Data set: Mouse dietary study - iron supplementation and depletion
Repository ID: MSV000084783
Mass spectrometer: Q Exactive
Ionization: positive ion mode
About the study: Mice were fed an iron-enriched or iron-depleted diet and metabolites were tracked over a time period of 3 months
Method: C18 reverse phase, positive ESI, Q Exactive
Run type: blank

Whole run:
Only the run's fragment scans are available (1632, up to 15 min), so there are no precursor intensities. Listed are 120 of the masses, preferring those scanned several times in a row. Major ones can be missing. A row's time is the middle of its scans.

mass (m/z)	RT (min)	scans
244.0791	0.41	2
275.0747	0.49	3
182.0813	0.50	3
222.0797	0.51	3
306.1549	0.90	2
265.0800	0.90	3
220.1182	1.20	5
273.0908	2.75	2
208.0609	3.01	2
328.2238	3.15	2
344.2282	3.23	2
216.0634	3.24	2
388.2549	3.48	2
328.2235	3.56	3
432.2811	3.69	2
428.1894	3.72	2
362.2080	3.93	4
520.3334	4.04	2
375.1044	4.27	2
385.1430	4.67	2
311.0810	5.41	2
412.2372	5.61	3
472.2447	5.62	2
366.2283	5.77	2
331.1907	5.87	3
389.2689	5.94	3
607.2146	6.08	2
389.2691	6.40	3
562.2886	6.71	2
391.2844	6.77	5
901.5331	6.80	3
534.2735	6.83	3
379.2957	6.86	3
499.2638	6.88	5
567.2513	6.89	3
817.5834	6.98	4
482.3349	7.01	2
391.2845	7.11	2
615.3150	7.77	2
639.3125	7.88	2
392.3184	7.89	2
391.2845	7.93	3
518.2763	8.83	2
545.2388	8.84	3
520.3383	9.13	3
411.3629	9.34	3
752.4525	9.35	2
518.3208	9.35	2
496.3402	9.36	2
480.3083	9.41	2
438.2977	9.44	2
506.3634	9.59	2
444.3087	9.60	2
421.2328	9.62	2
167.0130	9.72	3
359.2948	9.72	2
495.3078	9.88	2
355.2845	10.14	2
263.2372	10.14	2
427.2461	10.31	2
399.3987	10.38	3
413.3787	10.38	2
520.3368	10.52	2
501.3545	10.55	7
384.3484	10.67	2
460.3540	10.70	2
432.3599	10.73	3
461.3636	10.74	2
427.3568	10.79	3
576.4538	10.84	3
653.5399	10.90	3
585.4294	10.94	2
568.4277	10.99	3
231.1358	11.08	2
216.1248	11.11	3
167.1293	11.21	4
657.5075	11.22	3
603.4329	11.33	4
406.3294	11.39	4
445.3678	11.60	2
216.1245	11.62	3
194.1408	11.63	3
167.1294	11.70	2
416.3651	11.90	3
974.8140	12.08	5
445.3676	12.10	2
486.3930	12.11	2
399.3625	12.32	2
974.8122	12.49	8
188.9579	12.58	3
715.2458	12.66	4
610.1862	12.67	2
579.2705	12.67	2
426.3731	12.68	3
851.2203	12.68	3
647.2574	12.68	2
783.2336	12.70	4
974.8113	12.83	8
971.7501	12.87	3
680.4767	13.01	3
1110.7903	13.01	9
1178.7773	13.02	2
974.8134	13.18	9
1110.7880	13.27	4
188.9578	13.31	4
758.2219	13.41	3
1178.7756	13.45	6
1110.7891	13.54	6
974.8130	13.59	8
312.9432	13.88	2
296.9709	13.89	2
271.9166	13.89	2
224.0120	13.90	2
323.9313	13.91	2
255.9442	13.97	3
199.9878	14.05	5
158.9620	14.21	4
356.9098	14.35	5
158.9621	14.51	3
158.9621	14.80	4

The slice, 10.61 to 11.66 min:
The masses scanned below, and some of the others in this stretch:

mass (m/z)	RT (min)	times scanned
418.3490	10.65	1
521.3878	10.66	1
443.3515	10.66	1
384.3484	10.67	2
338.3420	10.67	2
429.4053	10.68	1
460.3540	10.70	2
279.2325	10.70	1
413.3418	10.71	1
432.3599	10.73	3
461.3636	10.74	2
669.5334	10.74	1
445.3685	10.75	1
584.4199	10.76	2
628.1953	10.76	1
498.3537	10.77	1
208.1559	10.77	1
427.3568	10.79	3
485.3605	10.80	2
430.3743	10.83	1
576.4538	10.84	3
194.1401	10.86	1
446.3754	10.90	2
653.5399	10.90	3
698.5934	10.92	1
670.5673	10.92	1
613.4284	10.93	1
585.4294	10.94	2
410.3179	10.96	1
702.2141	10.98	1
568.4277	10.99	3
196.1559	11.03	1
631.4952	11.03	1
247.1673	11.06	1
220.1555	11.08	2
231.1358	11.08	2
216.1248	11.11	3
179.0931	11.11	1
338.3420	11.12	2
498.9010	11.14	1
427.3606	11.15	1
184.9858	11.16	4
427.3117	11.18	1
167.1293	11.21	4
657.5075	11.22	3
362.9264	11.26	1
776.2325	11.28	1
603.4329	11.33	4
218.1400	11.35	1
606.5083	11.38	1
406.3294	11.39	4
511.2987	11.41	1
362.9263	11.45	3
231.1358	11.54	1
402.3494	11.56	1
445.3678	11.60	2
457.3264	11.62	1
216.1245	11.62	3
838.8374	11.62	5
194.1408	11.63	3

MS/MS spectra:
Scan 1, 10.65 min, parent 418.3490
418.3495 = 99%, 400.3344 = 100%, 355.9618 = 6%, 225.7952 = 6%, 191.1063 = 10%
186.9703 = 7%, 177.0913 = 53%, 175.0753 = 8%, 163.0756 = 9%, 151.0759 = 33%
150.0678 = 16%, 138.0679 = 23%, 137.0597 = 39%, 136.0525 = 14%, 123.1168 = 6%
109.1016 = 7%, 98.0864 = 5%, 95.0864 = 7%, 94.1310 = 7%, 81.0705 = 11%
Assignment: Low-mass fragments fit 123.1168 C9H15+, 109.1016 C8H13+, 95.0864 C7H11+, 81.0705 C6H9+. Formula: undetermined. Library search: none.

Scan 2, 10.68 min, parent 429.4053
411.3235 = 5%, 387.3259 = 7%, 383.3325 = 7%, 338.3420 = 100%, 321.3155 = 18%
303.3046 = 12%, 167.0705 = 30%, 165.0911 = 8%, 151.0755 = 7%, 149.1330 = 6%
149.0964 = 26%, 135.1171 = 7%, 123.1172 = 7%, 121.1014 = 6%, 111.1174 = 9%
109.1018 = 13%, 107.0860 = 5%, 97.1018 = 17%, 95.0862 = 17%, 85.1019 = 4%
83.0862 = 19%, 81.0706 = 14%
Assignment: Ion formula probably C25H53N2O3+. This scan alone may not settle the call.
Peak formulas, by exact mass:
- 81.0706: C6H9+
- 83.0862: C6H11+
- 85.1019: C6H13+
- 95.0862: C7H11+
- 97.1018: C7H13+
- 107.0860: C8H11+
- 109.1018: C8H13+
- 111.1174: C8H15+
- 121.1014: C9H13+
- 123.1172: C9H15+
- 135.1171: C10H15+
- 149.0964: C10H13O+
- 149.1330: C11H17+
- 151.0755: C9H11O2+
- 165.0911: C10H13O2+
- 303.3046: C22H39+
- 321.3155: C22H41O+
- 338.3420: C22H44NO+ (loss of C3H9NO2)

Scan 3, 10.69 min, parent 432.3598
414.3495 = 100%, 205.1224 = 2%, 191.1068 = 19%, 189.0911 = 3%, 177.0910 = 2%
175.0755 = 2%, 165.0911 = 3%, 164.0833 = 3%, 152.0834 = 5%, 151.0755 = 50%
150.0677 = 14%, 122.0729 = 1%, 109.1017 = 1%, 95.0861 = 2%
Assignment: Precursor loses H2O to 414.3495. Ranked ion formulas (unconfirmed): C26H46N3O2+, score 0.67. If right, neutral C26H45N3O2, [M+H]+. If C26H46N3O2+: fragments: 414.3495 C26H44N3O+, 191.1068 C12H15O2+, 151.0755 C9H11O2+. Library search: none.

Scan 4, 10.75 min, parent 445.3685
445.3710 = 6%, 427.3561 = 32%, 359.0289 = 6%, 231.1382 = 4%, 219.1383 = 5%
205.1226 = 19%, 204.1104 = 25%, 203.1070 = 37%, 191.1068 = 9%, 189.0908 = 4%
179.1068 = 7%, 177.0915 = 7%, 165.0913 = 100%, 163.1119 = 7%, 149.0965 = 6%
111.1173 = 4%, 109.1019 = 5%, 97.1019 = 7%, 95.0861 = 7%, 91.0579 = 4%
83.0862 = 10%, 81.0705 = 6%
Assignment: Ion C29H49O3+, likely [M+H]+ of C29H48O3; structure open. Class: Prenol lipids.
Structure candidates for C29H48O3 [M+H]+, most likely first:
- 0.09 Cc1c(C)c2c(c(C)c1O)CC(=O)C(C)(CCCC(C)CCCC(C)CCCC(C)C)O2
- 0.07 Cc1c(C)c2c(c(C)c1O)CCC(C)(CCCC(C)CCCC(C)CCCC1(C)CO1)O2 (in silico)
- 0.03 Cc1c(C)c2c(c(C)c1O)CCC(C)(CCCC(C)CCCC(C)CCC1OC1(C)C)O2 (in silico)
- 0.81 not listed
Peak formulas, by exact mass:
- 81.0705: C6H9+
- 83.0862: C6H11+
- 95.0861: C7H11+
- 97.1019: C7H13+
- 109.1019: C8H13+
- 111.1173: C8H15+
- 149.0965: C10H13O+
- 163.1119: C11H15O+
- 165.0913: C10H13O2+
- 177.0915: C11H13O2+
- 179.1068: C11H15O2+
- 189.0908: C12H13O2+
- 191.1068: C12H15O2+
- 203.1070: C13H15O2+
- 205.1226: C13H17O2+
- 219.1383: C14H19O2+
- 445.3710: C29H49O3+ (precursor)

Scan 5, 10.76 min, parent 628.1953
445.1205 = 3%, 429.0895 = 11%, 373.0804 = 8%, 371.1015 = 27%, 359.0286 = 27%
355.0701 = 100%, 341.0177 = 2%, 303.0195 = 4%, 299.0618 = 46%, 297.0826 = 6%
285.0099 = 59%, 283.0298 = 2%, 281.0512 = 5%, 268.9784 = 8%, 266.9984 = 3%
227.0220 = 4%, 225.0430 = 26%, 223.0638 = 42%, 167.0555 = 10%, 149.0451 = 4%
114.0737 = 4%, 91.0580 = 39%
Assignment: Likely siloxane background ion.

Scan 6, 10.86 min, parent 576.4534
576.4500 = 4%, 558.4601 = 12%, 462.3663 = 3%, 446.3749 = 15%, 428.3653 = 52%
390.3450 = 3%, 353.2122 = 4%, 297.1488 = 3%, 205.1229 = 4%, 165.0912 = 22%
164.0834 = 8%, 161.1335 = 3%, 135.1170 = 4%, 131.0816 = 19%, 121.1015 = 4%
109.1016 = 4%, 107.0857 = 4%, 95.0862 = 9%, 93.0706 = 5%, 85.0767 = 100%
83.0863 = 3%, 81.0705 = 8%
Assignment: Low-mass fragments fit 131.0816 C5H11N2O2+, 95.0862 C7H11+, 85.0767 C4H9N2+, 81.0705 C6H9+. Formula: undetermined. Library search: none.

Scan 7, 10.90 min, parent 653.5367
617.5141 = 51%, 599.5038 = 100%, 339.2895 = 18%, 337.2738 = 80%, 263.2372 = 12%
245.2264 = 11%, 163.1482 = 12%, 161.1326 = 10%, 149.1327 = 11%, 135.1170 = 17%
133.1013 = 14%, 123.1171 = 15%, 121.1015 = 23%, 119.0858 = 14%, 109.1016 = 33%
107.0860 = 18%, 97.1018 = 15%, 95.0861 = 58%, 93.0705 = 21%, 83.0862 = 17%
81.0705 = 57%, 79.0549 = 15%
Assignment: Ion formula probably C39H73O7+.
Peak formulas, by exact mass:
- 79.0549: C6H7+
- 81.0705: C6H9+
- 83.0862: C6H11+
- 93.0705: C7H9+
- 95.0861: C7H11+
- 97.1018: C7H13+
- 107.0860: C8H11+
- 109.1016: C8H13+
- 119.0858: C9H11+
- 121.1015: C9H13+
- 123.1171: C9H15+
- 133.1013: C10H13+
- 135.1170: C10H15+
- 149.1327: C11H17+
- 161.1326: C12H17+
- 163.1482: C12H19+
- 245.2264: C18H29+
- 263.2372: C18H31O+
- 337.2738: C21H37O3+
- 339.2895: C21H39O3+
- 599.5038: C39H67O4+ (loss of 3 H2O)
- 617.5141: C39H69O5+ (loss of 2 H2O)

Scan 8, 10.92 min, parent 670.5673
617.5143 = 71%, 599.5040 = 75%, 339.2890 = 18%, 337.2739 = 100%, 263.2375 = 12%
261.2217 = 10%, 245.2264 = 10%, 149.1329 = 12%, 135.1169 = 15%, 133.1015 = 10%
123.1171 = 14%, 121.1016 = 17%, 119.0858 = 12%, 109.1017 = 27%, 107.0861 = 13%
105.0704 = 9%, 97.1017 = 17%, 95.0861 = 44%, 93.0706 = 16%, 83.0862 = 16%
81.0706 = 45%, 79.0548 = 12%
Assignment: Low-mass fragments fit 149.1329 C11H17+, 135.1169 C10H15+, 133.1015 C10H13+, 123.1171 C9H15+, 121.1016 C9H13+, 119.0858 C9H11+, 109.1017 C8H13+, 107.0861 C8H11+, 105.0704 C8H9+, 97.1017 C7H13+, 95.0861 C7H11+, 93.0706 C7H9+, 83.0862 C6H11+, 81.0706 C6H9+, 79.0548 C6H7+. Formula: undetermined. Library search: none.

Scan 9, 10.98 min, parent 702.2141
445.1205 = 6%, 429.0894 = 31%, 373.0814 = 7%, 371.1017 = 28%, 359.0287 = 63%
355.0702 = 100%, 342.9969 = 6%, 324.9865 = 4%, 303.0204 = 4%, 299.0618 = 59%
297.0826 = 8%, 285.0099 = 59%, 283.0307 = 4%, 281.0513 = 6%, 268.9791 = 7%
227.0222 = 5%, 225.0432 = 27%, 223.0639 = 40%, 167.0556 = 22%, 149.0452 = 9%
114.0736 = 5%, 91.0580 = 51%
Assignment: Likely siloxane background ion.

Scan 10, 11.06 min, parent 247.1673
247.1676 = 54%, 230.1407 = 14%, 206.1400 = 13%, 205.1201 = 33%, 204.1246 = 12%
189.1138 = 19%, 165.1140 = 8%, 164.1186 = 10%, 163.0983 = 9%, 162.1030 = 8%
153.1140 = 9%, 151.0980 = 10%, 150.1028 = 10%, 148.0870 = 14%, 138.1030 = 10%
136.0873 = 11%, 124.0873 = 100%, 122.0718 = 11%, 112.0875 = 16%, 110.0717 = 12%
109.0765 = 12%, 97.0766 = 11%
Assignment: Ion formula probably C12H19N6+.
Peak formulas, by exact mass:
- 97.0766: C5H9N2+
- 109.0765: C6H9N2+
- 110.0717: C5H8N3+
- 112.0875: C5H10N3+
- 122.0718: C6H8N3+
- 124.0873: C6H10N3+
- 136.0873: C7H10N3+
- 138.1030: C7H12N3+
- 148.0870: C8H10N3+ (loss of C4H9N3)
- 150.1028: C8H12N3+ (loss of C4H7N3)
- 151.0980: C7H11N4+ (loss of C5H8N2)
- 153.1140: C7H13N4+ (loss of C5H6N2)
- 162.1030: C9H12N3+ (loss of C3H7N3)
- 163.0983: C8H11N4+ (loss of C4H8N2)
- 164.1186: C9H14N3+ (loss of C3H5N3)
- 165.1140: C8H13N4+ (loss of C4H6N2)
- 189.1138: C10H13N4+ (loss of C2H6N2)
- 204.1246: C10H14N5+ (loss of C2H5N)
- 205.1201: C9H13N6+ (loss of C3H6)
- 206.1400: C10H16N5+ (loss of C2H3N)
- 230.1407: C12H16N5+ (loss of NH3)
- 247.1676: C12H19N6+ (precursor)

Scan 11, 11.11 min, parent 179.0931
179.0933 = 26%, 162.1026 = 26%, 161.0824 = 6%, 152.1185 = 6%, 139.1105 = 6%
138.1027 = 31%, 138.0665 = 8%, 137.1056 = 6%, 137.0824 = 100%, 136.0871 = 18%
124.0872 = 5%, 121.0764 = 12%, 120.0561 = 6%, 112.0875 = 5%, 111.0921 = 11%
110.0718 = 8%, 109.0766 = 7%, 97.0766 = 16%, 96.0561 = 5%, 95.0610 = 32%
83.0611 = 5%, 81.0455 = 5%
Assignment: Ion C8H11N4O+, likely [M+H]+ of C8H10N4O; structure open.
Peak formulas, by exact mass:
- 81.0455: C4H5N2+ (loss of C4H6N2O)
- 83.0611: C4H7N2+ (loss of C4H4N2O)
- 95.0610: C5H7N2+ (loss of C3H4N2O)
- 96.0561: C4H6N3+ (loss of C4H5NO)
- 97.0766: C5H9N2+ (loss of C3H2N2O)
- 109.0766: C6H9N2+ (loss of C2H2N2O)
- 110.0718: C5H8N3+ (loss of C3H3NO)
- 111.0921: C6H11N2+ (loss of C2N2O)
- 112.0875: C5H10N3+ (loss of C3HNO)
- 120.0561: C6H6N3+ (loss of C2H5NO)
- 121.0764: C7H9N2+ (loss of CH2N2O)
- 124.0872: C6H10N3+ (loss of C2HNO)
- 136.0871: C7H10N3+ (loss of HNCO)
- 137.0824: C6H9N4+ (loss of C2H2O)
- 138.0665: C6H8N3O+ (loss of C2H3N)
- 161.0824: C8H9N4+ (loss of H2O)
- 179.0933: C8H11N4O+ (precursor)

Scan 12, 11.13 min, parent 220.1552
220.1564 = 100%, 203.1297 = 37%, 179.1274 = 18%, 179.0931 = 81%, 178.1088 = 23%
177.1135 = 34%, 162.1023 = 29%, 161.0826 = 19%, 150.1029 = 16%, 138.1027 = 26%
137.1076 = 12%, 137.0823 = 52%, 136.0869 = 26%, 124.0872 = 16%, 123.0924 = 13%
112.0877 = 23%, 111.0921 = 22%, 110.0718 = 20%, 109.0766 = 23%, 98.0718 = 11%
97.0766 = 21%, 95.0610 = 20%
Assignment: Ion formula probably C11H18N5+.
Peak formulas, by exact mass:
- 95.0610: C5H7N2+
- 97.0766: C5H9N2+
- 98.0718: C4H8N3+
- 109.0766: C6H9N2+
- 110.0718: C5H8N3+
- 111.0921: C6H11N2+
- 112.0877: C5H10N3+
- 123.0924: C7H11N2+ (loss of C4H7N3)
- 124.0872: C6H10N3+ (loss of C5H8N2)
- 136.0869: C7H10N3+ (loss of C4H8N2)
- 137.0823: C6H9N4+ (loss of C5H9N)
- 137.1076: C8H13N2+ (loss of C3H5N3)
- 138.1027: C7H12N3+ (loss of C4H6N2)
- 150.1029: C8H12N3+ (loss of C3H6N2)
- 161.0826: C8H9N4+ (loss of C3H9N)
- 162.1023: C9H12N3+ (loss of C2H6N2)
- 178.1088: C8H12N5+ (loss of C3H6)
- 203.1297: C11H15N4+ (loss of NH3)
- 220.1564: C11H18N5+ (precursor)

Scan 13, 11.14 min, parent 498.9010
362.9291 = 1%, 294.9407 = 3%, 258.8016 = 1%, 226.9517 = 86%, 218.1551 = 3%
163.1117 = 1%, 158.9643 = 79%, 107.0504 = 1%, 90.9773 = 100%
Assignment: Likely salt cluster ion.

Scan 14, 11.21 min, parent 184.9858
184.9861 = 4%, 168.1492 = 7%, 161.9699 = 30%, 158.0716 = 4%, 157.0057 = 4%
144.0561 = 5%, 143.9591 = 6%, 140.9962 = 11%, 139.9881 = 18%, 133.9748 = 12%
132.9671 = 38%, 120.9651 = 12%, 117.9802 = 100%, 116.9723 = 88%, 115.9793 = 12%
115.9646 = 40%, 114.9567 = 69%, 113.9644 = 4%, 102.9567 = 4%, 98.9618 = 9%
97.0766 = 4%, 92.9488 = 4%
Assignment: Likely inorganic or metal-containing ion.

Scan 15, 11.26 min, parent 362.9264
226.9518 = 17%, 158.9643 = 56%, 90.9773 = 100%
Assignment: Likely salt cluster ion.

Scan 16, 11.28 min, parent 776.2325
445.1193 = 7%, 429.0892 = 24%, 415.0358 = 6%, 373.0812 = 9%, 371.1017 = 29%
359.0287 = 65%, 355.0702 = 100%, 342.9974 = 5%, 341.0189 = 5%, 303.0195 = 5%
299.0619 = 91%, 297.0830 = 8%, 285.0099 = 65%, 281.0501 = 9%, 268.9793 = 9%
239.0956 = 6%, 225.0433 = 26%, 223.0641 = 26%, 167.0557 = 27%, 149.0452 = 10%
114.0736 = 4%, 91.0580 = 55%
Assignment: Likely siloxane background ion.

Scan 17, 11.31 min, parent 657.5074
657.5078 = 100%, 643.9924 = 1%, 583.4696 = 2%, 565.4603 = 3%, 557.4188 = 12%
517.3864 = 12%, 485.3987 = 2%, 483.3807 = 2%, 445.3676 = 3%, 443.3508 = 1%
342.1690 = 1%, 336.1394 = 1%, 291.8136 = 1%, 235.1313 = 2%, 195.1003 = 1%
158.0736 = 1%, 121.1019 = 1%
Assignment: Low-mass fragments fit 121.1019 C9H13+. Ranked ion formulas (unconfirmed): C39H70NaO6+, score 0.14. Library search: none.

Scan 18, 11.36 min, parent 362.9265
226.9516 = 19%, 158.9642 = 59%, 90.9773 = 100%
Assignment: Likely salt cluster ion.

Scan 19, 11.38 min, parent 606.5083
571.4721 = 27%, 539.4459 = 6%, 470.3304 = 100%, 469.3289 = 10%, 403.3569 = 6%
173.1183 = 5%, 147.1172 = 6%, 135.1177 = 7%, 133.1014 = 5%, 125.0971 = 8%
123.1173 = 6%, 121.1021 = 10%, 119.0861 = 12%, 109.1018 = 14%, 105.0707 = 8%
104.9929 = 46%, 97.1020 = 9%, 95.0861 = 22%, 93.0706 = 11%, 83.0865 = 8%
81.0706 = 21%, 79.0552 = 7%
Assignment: Ion formula probably C37H68NO5+. Some main peaks are unassigned, so the spectrum may be mixed.

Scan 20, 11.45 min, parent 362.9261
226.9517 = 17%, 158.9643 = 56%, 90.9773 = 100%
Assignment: Likely salt cluster ion.

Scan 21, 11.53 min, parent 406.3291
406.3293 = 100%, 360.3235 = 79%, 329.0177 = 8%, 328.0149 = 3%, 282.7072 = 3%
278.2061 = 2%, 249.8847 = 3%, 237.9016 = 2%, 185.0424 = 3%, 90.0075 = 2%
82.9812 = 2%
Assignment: Ion formula probably C23H45NNaO3+. This scan alone may not settle the call.

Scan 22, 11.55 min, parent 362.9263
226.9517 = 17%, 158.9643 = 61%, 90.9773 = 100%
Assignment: Likely salt cluster ion.

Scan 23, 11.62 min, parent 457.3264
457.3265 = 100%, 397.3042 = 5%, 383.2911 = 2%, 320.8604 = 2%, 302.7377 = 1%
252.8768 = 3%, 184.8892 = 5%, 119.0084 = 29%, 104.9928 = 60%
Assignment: Ranked ion formulas (unconfirmed): C26H50O2PS+, score 0.14. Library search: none.

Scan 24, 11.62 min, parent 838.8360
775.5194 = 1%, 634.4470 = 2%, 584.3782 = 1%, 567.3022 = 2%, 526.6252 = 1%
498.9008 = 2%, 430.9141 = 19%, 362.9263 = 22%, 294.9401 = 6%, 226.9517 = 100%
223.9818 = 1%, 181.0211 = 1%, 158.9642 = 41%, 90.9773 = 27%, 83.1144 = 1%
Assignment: Likely salt cluster ion. This scan alone may not settle the call.

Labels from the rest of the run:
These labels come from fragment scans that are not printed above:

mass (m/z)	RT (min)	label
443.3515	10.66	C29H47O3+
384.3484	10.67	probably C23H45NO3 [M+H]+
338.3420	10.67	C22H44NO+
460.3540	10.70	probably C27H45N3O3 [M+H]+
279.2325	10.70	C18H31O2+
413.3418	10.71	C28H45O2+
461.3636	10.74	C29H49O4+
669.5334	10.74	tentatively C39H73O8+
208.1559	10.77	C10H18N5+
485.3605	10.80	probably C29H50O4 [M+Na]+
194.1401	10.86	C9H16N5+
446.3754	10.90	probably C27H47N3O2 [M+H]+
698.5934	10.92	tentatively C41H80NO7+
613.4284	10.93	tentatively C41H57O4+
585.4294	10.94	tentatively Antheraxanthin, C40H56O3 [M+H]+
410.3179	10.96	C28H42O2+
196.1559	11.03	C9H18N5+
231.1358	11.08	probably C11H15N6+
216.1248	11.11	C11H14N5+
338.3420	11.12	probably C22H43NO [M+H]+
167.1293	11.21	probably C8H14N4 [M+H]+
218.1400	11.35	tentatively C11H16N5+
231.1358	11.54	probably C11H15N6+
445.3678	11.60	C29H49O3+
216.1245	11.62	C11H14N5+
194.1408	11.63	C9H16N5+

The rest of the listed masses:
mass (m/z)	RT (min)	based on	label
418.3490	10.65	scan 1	not assigned
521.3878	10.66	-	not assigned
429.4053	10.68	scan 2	tentatively C25H53N2O3+
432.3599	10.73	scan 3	not assigned
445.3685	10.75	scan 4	probably C29H48O3 [M+H]+
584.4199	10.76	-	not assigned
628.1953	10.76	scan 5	probably a siloxane background ion
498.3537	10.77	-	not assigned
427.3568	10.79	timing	probably [M+H-H2O]+ of the molecule that gives 445.3685 (C29H48O3)
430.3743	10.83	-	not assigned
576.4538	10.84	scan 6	not assigned
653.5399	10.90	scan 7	tentatively C39H73O7+
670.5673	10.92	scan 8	not assigned
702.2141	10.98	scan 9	probably a siloxane background ion
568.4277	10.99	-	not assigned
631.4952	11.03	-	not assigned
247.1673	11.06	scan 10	tentatively C12H19N6+
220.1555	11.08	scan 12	tentatively C11H18N5+
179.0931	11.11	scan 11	probably C8H10N4O [M+H]+
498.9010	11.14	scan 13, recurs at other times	probably a salt cluster ion (perhaps background, or a peak's tail)
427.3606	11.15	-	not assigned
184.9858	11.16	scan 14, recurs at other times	probably an inorganic or metal-containing ion (perhaps background, or a peak's tail)
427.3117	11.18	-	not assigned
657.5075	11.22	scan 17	not assigned
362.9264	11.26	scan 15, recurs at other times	probably a salt cluster ion (perhaps background, or a peak's tail)
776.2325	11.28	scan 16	probably a siloxane background ion
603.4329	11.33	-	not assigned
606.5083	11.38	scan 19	tentatively C37H68NO5+ (the spectrum may be mixed)
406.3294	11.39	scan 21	tentatively C23H45NNaO3+
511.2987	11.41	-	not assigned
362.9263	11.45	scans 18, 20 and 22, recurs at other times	probably a salt cluster ion (perhaps background, or a peak's tail)
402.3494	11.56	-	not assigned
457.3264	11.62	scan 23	not assigned
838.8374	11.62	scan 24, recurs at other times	probably a salt cluster ion (perhaps background, or a peak's tail)

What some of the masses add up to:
- At 10.75 min, 2 masses probably come from one molecule, C29H48O3: 445.3685 [M+H]+ and 427.3568 [M+H-H2O]+.